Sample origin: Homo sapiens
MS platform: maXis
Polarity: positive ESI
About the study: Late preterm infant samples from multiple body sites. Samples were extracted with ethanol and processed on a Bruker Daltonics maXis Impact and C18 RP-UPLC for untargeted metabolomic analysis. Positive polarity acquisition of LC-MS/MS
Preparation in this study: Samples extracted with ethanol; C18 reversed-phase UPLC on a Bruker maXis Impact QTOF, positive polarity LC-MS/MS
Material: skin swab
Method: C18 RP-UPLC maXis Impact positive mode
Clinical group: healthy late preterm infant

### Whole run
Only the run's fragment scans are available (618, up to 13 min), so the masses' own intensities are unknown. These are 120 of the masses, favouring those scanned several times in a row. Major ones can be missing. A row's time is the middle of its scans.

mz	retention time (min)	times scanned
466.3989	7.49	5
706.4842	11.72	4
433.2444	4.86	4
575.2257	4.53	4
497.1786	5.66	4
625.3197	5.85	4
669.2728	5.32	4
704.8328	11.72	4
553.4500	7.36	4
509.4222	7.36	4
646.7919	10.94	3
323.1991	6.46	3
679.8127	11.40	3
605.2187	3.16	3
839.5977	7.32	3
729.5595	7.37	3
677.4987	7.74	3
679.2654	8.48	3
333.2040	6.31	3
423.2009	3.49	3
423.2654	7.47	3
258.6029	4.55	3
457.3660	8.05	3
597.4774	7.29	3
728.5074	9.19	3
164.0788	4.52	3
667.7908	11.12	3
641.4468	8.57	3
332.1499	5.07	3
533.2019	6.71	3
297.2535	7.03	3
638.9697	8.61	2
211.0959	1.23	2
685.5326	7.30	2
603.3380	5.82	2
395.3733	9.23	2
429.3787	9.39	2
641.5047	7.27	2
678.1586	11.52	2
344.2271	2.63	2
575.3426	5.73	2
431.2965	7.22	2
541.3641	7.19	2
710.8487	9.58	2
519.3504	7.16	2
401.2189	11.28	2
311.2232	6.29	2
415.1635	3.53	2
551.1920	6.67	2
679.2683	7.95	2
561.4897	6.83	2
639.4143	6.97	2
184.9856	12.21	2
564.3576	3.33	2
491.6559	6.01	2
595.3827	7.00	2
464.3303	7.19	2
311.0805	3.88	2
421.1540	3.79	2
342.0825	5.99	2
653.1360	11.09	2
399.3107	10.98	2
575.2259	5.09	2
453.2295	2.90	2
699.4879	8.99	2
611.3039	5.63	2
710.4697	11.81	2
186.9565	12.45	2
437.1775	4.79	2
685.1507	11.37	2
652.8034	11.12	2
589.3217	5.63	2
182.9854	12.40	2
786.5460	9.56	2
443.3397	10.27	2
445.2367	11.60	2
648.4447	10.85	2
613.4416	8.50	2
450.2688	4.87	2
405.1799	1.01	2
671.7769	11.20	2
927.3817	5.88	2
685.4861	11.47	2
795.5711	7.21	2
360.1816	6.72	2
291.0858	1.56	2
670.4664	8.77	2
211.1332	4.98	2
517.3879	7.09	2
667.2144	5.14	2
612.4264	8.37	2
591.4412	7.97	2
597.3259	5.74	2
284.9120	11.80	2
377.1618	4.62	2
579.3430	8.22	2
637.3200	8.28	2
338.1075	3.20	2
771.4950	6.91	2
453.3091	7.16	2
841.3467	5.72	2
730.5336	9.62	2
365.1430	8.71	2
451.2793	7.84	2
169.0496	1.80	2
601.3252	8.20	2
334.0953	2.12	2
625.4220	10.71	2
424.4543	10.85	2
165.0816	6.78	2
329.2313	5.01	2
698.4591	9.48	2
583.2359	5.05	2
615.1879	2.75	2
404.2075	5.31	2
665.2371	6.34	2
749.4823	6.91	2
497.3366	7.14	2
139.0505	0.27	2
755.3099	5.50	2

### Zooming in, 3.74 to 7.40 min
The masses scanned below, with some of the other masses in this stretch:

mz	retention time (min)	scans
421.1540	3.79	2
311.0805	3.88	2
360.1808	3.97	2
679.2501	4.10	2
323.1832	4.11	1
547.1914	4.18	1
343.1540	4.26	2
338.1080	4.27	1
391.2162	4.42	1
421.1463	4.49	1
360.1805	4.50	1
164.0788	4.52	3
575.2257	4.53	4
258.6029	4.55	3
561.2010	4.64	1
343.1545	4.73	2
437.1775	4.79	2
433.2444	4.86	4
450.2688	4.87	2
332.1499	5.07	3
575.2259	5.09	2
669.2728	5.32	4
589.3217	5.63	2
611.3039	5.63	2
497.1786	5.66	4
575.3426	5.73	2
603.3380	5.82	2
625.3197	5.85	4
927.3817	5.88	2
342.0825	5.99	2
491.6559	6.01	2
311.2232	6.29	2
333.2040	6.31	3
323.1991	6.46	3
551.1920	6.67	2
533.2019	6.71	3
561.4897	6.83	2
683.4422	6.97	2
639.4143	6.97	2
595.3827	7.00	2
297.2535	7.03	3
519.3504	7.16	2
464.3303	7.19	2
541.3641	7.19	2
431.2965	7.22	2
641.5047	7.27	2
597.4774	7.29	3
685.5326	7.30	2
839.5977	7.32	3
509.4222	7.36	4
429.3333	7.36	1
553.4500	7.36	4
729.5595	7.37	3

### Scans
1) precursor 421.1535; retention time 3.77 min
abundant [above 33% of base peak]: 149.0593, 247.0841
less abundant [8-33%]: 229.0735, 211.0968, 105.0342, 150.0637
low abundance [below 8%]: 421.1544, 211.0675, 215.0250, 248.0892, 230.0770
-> Ranked ion formulas (unconfirmed): C19H25N4O5S+ 0.13.

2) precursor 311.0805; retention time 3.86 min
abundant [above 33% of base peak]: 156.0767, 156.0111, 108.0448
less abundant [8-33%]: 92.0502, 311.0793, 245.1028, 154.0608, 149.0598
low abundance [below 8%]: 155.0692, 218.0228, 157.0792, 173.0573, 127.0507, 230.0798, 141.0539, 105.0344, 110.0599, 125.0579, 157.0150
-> [M+H]+ of C12H14N4O4S, probably Sulfadimethoxine, COc1cc(NS(=O)(=O)c2ccc(N)cc2)nc(OC)n1. Likely class: Benzene and substituted derivatives.
Annotated peaks:
92.0502 C6H6N+ from *c1ccc(N)cc1
108.0448 C6H6NO+
127.0507 C5H7N2O2+ (C7H8N2O2S lost)
149.0598 C9H9O2+ (C3H6N4O2S lost)
154.0608 C6H8N3O2+ from *Nc1cc(OC)nc(OC)n1
156.0111 C6H6NO2S+ from *S(=O)(=O)c1ccc(N)cc1
156.0767 C6H10N3O2+ from *Nc1cc(OC)nc(OC)n1
173.0573 C6H9N2O4+ (C6H6N2S lost)
218.0228 C6H8N3O4S+ from *S(=O)(=O)Nc1cc(OC)nc(OC)n1
245.1028 C12H13N4O2+ (H2O2S lost)
311.0793 C12H15N4O4S+ (precursor)
Chance of each structure for C12H14N4O4S [M+H]+:
Sulfadimethoxine, COc1cc(NS(=O)(=O)c2ccc(N)cc2)nc(OC)n1: 79%
sulphamoprine, COc1cc(OC)nc(NS(=O)(=O)c2ccc(N)cc2)n1: 9%
Sulfadoxine, COc1ncnc(NS(=O)(=O)c2ccc(N)cc2)c1OC: 5%
other: 7%

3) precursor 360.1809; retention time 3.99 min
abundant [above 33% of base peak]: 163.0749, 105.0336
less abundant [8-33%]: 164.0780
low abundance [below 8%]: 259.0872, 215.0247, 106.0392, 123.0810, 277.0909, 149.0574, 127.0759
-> [M+NH4]+ of C20H22O5; best candidate, uncertain: Di(propylene glycol) dibenzoate, CC(COCC(C)OC(=O)c1ccccc1)OC(=O)c1ccccc1. Likely class: Benzene and substituted derivatives.
Annotated peaks:
105.0336 C7H5O+
123.0810 C8H11O+
127.0759 C7H11O2+
163.0749 C10H11O2+ (C10H15NO3 lost)
Chance of each structure for C20H22O5 [M+NH4]+:
Di(propylene glycol) dibenzoate, CC(COCC(C)OC(=O)c1ccccc1)OC(=O)c1ccccc1: 62%
2-(2-benzoyloxypropoxy)propyl benzoate, CC(COC(=O)c1ccccc1)OCC(C)OC(=O)c1ccccc1: 14%
2-(1-benzoyloxypropan-2-yloxy)propyl benzoate, CC(COC(=O)c1ccccc1)OC(C)COC(=O)c1ccccc1: 6%
3-(3-benzoyloxypropoxy)propyl benzoate, O=C(OCCCOCCCOC(=O)c1ccccc1)c1ccccc1: 4%
other: 14%

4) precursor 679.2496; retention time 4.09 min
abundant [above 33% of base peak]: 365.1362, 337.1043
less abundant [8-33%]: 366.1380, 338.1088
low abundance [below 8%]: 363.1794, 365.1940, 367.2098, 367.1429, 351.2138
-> Ranked ion formulas (unconfirmed): C29H43O18+ 0.13.

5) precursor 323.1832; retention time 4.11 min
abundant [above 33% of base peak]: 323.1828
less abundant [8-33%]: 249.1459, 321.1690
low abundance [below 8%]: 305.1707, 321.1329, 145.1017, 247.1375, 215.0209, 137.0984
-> Best ion formula, uncertain: C18H27O5+. This scan alone may not settle the call.

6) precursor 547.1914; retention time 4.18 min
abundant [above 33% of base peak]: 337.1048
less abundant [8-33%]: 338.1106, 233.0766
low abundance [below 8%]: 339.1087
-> Ranked ion formulas (unconfirmed): C26H31N2O11+ 0.08.

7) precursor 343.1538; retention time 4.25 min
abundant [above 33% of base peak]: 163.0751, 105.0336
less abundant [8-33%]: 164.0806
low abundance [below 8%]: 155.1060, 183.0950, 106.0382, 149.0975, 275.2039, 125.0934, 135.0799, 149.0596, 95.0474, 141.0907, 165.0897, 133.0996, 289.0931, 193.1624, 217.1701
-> [M+H]+ of C20H22O5; best candidate, uncertain: Di(propylene glycol) dibenzoate, CC(COCC(C)OC(=O)c1ccccc1)OC(=O)c1ccccc1. Likely class: Benzene and substituted derivatives.
Annotated peaks:
105.0336 C7H5O+
135.0799 C9H11O+
149.0975 C10H13O+ (C10H10O4 lost)
155.1060 C9H15O2+ (C11H8O3 lost)
163.0751 C10H11O2+ (C10H12O3 lost)
Chance of each structure for C20H22O5 [M+H]+:
Di(propylene glycol) dibenzoate, CC(COCC(C)OC(=O)c1ccccc1)OC(=O)c1ccccc1: 59%
2-(2-benzoyloxypropoxy)propyl benzoate, CC(COC(=O)c1ccccc1)OCC(C)OC(=O)c1ccccc1: 11%
3-(3-benzoyloxypropoxy)propyl benzoate, O=C(OCCCOCCCOC(=O)c1ccccc1)c1ccccc1: 10%
2-(1-benzoyloxypropan-2-yloxy)propyl benzoate, CC(COC(=O)c1ccccc1)OC(C)COC(=O)c1ccccc1: 9%
other: 11%

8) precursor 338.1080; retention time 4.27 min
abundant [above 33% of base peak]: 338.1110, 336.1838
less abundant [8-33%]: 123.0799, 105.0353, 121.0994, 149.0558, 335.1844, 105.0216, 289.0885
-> Best ion formula, uncertain: C18H18NaO5+. The selected precursor is its M+1 isotope peak.

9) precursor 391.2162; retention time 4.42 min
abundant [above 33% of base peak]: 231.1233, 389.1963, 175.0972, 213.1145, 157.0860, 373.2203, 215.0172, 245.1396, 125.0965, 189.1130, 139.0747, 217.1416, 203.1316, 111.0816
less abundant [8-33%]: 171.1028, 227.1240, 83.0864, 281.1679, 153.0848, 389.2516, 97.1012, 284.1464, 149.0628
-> Best ion formula, uncertain: C22H31O6+. This scan alone may not settle the call.
Annotated peaks:
83.0864 C6H11+
97.1012 C7H13+
111.0816 C7H11O+
125.0965 C8H13O+
139.0747 C8H11O2+
157.0860 C8H13O3+
171.1028 C9H15O3+
175.0972 C8H15O4+
189.1130 C9H17O4+
213.1145 C11H17O4+ (C11H14O2 lost)
217.1416 C11H21O4+ (C11H10O2 lost)
231.1233 C11H19O5+ (C11H12O lost)
245.1396 C12H21O5+ (C10H10O lost)

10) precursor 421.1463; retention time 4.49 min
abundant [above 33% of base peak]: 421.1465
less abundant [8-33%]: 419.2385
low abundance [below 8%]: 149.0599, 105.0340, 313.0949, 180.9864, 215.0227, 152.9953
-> Best ion formula, uncertain: C19H26NaO9+. This scan alone may not settle the call.

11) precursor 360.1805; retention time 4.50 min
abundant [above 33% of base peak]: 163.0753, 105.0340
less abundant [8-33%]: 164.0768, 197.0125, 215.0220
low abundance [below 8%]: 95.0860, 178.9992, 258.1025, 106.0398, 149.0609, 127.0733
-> [M+NH4]+ of C20H22O5; best candidate, uncertain: Di(propylene glycol) dibenzoate, CC(COCC(C)OC(=O)c1ccccc1)OC(=O)c1ccccc1. Likely class: Benzene and substituted derivatives.
Annotated peaks:
95.0860 C7H11+
105.0340 C7H5O+
149.0609 C9H9O2+
163.0753 C10H11O2+ (C10H15NO3 lost)
Chance of each structure for C20H22O5 [M+NH4]+:
Di(propylene glycol) dibenzoate, CC(COCC(C)OC(=O)c1ccccc1)OC(=O)c1ccccc1: 61%
2-(2-benzoyloxypropoxy)propyl benzoate, CC(COC(=O)c1ccccc1)OCC(C)OC(=O)c1ccccc1: 14%
2-(1-benzoyloxypropan-2-yloxy)propyl benzoate, CC(COC(=O)c1ccccc1)OC(C)COC(=O)c1ccccc1: 6%
3-(3-benzoyloxypropoxy)propyl benzoate, O=C(OCCCOCCCOC(=O)c1ccccc1)c1ccccc1: 4%
other: 15%

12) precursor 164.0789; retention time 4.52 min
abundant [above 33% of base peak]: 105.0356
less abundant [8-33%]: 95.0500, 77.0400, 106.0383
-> Composition C10H11O2+; not identified further. The selected precursor is its M+1 isotope peak.

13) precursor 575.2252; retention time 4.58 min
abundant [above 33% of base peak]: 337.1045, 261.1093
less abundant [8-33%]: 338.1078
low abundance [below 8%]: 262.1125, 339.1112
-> Best ion formula, uncertain: C31H36NaO9+.
Annotated peaks:
261.1093 C13H18NaO4+

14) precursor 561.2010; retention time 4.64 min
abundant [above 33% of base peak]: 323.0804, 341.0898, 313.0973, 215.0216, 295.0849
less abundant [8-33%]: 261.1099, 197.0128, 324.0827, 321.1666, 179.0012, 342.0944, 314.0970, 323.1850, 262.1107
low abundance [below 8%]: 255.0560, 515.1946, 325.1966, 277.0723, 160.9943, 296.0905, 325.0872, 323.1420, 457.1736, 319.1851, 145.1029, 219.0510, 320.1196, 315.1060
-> Ranked ion formulas (unconfirmed): C34H29N2O6+ 0.17.

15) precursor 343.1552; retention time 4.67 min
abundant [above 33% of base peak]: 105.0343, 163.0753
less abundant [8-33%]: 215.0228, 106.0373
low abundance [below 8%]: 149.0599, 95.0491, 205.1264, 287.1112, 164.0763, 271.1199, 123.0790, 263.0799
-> [M+H]+ of C20H22O5; best candidate, uncertain: Di(propylene glycol) dibenzoate, CC(COCC(C)OC(=O)c1ccccc1)OC(=O)c1ccccc1. Likely class: Benzene and substituted derivatives.
Annotated peaks:
95.0491 C6H7O+
105.0343 C7H5O+
123.0790 C8H11O+
149.0599 C9H9O2+ (C11H14O3 lost)
163.0753 C10H11O2+ (C10H12O3 lost)
Chance of each structure for C20H22O5 [M+H]+:
Di(propylene glycol) dibenzoate, CC(COCC(C)OC(=O)c1ccccc1)OC(=O)c1ccccc1: 59%
2-(2-benzoyloxypropoxy)propyl benzoate, CC(COC(=O)c1ccccc1)OCC(C)OC(=O)c1ccccc1: 11%
3-(3-benzoyloxypropoxy)propyl benzoate, O=C(OCCCOCCCOC(=O)c1ccccc1)c1ccccc1: 10%
2-(1-benzoyloxypropan-2-yloxy)propyl benzoate, CC(COC(=O)c1ccccc1)OC(C)COC(=O)c1ccccc1: 9%
other: 11%

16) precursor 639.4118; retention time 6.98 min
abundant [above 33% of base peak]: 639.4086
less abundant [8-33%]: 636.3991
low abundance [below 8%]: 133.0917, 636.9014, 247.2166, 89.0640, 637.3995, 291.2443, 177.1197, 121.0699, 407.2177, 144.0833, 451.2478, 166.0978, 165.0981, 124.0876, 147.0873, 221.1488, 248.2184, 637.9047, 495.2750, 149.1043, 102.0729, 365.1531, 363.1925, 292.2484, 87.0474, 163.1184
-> Best ion formula, uncertain: C33H60NaO10+. This scan alone may not settle the call.

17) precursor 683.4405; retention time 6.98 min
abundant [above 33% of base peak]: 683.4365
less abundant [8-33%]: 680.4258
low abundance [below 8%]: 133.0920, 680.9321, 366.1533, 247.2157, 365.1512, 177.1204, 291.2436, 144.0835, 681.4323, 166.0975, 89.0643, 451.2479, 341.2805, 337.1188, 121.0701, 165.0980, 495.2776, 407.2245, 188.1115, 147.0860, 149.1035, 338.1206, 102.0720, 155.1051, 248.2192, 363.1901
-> Best ion formula, uncertain: C35H64NaO11+. This scan alone may not settle the call.

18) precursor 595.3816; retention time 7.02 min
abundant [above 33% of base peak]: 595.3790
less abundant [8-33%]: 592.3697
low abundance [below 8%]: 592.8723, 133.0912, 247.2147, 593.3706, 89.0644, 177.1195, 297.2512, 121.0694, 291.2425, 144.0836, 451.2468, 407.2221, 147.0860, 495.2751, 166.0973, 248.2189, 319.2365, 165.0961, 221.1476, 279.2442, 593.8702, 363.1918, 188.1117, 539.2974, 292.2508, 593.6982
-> Best ion formula, uncertain: C31H56NaO9+. This scan alone may not settle the call.

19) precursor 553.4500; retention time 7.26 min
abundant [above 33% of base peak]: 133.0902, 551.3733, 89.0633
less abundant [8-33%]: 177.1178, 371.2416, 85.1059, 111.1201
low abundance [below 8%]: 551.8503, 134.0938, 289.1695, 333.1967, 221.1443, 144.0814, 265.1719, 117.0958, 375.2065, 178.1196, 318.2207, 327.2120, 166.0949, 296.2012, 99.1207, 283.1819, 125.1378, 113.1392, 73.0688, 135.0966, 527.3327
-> Best ion formula, uncertain: C28H61N2O8+. Another ion of the same compound would help confirm this. Some main peaks are unassigned, so the spectrum may be mixed.

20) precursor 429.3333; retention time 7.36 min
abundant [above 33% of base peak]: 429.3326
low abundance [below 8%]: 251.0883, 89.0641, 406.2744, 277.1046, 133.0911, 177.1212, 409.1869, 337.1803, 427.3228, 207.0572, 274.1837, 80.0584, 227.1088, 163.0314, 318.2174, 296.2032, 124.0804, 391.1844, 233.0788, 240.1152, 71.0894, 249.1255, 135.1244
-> Best ion formula, uncertain: C23H45N2O5+. Another ion of the same compound would help confirm this.

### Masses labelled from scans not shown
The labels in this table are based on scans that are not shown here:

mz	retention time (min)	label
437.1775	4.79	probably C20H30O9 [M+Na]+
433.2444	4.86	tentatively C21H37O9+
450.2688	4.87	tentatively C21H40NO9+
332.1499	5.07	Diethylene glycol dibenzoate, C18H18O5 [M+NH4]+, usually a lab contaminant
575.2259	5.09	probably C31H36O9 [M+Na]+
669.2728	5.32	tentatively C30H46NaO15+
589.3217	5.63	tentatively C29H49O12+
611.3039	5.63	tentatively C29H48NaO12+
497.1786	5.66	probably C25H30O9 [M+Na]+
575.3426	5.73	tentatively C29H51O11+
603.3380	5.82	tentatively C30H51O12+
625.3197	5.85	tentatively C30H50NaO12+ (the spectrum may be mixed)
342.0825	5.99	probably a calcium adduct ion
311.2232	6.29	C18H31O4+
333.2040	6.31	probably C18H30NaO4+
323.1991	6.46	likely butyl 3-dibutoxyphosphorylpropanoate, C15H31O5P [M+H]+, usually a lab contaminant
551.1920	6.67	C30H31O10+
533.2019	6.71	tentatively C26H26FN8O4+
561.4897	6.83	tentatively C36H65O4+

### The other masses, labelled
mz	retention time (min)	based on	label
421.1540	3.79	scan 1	unassigned
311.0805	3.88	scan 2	likely Sulfadimethoxine, C12H14N4O4S [M+H]+, often an added standard
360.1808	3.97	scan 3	tentatively Di(propylene glycol) dibenzoate, C20H22O5 [M+NH4]+, usually a lab contaminant
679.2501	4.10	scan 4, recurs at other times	unassigned (perhaps background, or a peak's tail)
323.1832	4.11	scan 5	tentatively C18H27O5+
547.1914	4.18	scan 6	unassigned
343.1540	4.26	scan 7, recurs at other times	tentatively Di(propylene glycol) dibenzoate, C20H22O5 [M+H]+, usually a lab contaminant (perhaps background, or a peak's tail)
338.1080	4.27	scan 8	perhaps an isotope peak of C18H18NaO5+
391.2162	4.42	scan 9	tentatively C22H31O6+
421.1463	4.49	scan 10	tentatively C19H26NaO9+
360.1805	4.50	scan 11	tentatively Di(propylene glycol) dibenzoate, C20H22O5 [M+NH4]+, usually a lab contaminant
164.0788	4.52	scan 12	perhaps an isotope peak of C10H11O2+
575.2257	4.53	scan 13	tentatively C31H36NaO9+
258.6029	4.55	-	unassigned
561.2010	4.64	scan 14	unassigned
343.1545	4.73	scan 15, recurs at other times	tentatively Di(propylene glycol) dibenzoate, C20H22O5 [M+H]+, usually a lab contaminant (perhaps background, or a peak's tail)
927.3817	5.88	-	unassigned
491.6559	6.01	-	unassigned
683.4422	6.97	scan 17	tentatively C35H64NaO11+, in a PEG-type series, so probably a contaminant
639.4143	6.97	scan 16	tentatively C33H60NaO10+, in a PEG-type series, so probably a contaminant
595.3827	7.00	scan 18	tentatively C31H56NaO9+
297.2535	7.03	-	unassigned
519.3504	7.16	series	likely a PEG-type polymer or detergent, one of a series 44.026 Da apart in neutral mass
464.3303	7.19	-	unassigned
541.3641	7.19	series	likely a PEG-type polymer or detergent, one of a series 44.026 Da apart in neutral mass
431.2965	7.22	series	likely a PEG-type polymer or detergent, one of a series 44.026 Da apart in neutral mass
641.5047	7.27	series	likely a PEG-type polymer or detergent, one of a series 44.026 Da apart in neutral mass
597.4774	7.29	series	likely a PEG-type polymer or detergent, one of a series 44.026 Da apart in neutral mass
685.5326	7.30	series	likely a PEG-type polymer or detergent, one of a series 44.026 Da apart in neutral mass
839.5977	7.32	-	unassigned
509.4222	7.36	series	likely a PEG-type polymer or detergent, one of a series 44.026 Da apart in neutral mass
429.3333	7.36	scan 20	tentatively C23H45N2O5+
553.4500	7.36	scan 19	tentatively C28H61N2O8+ (the spectrum may be mixed)
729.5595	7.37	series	likely a PEG-type polymer or detergent, one of a series 44.026 Da apart in neutral mass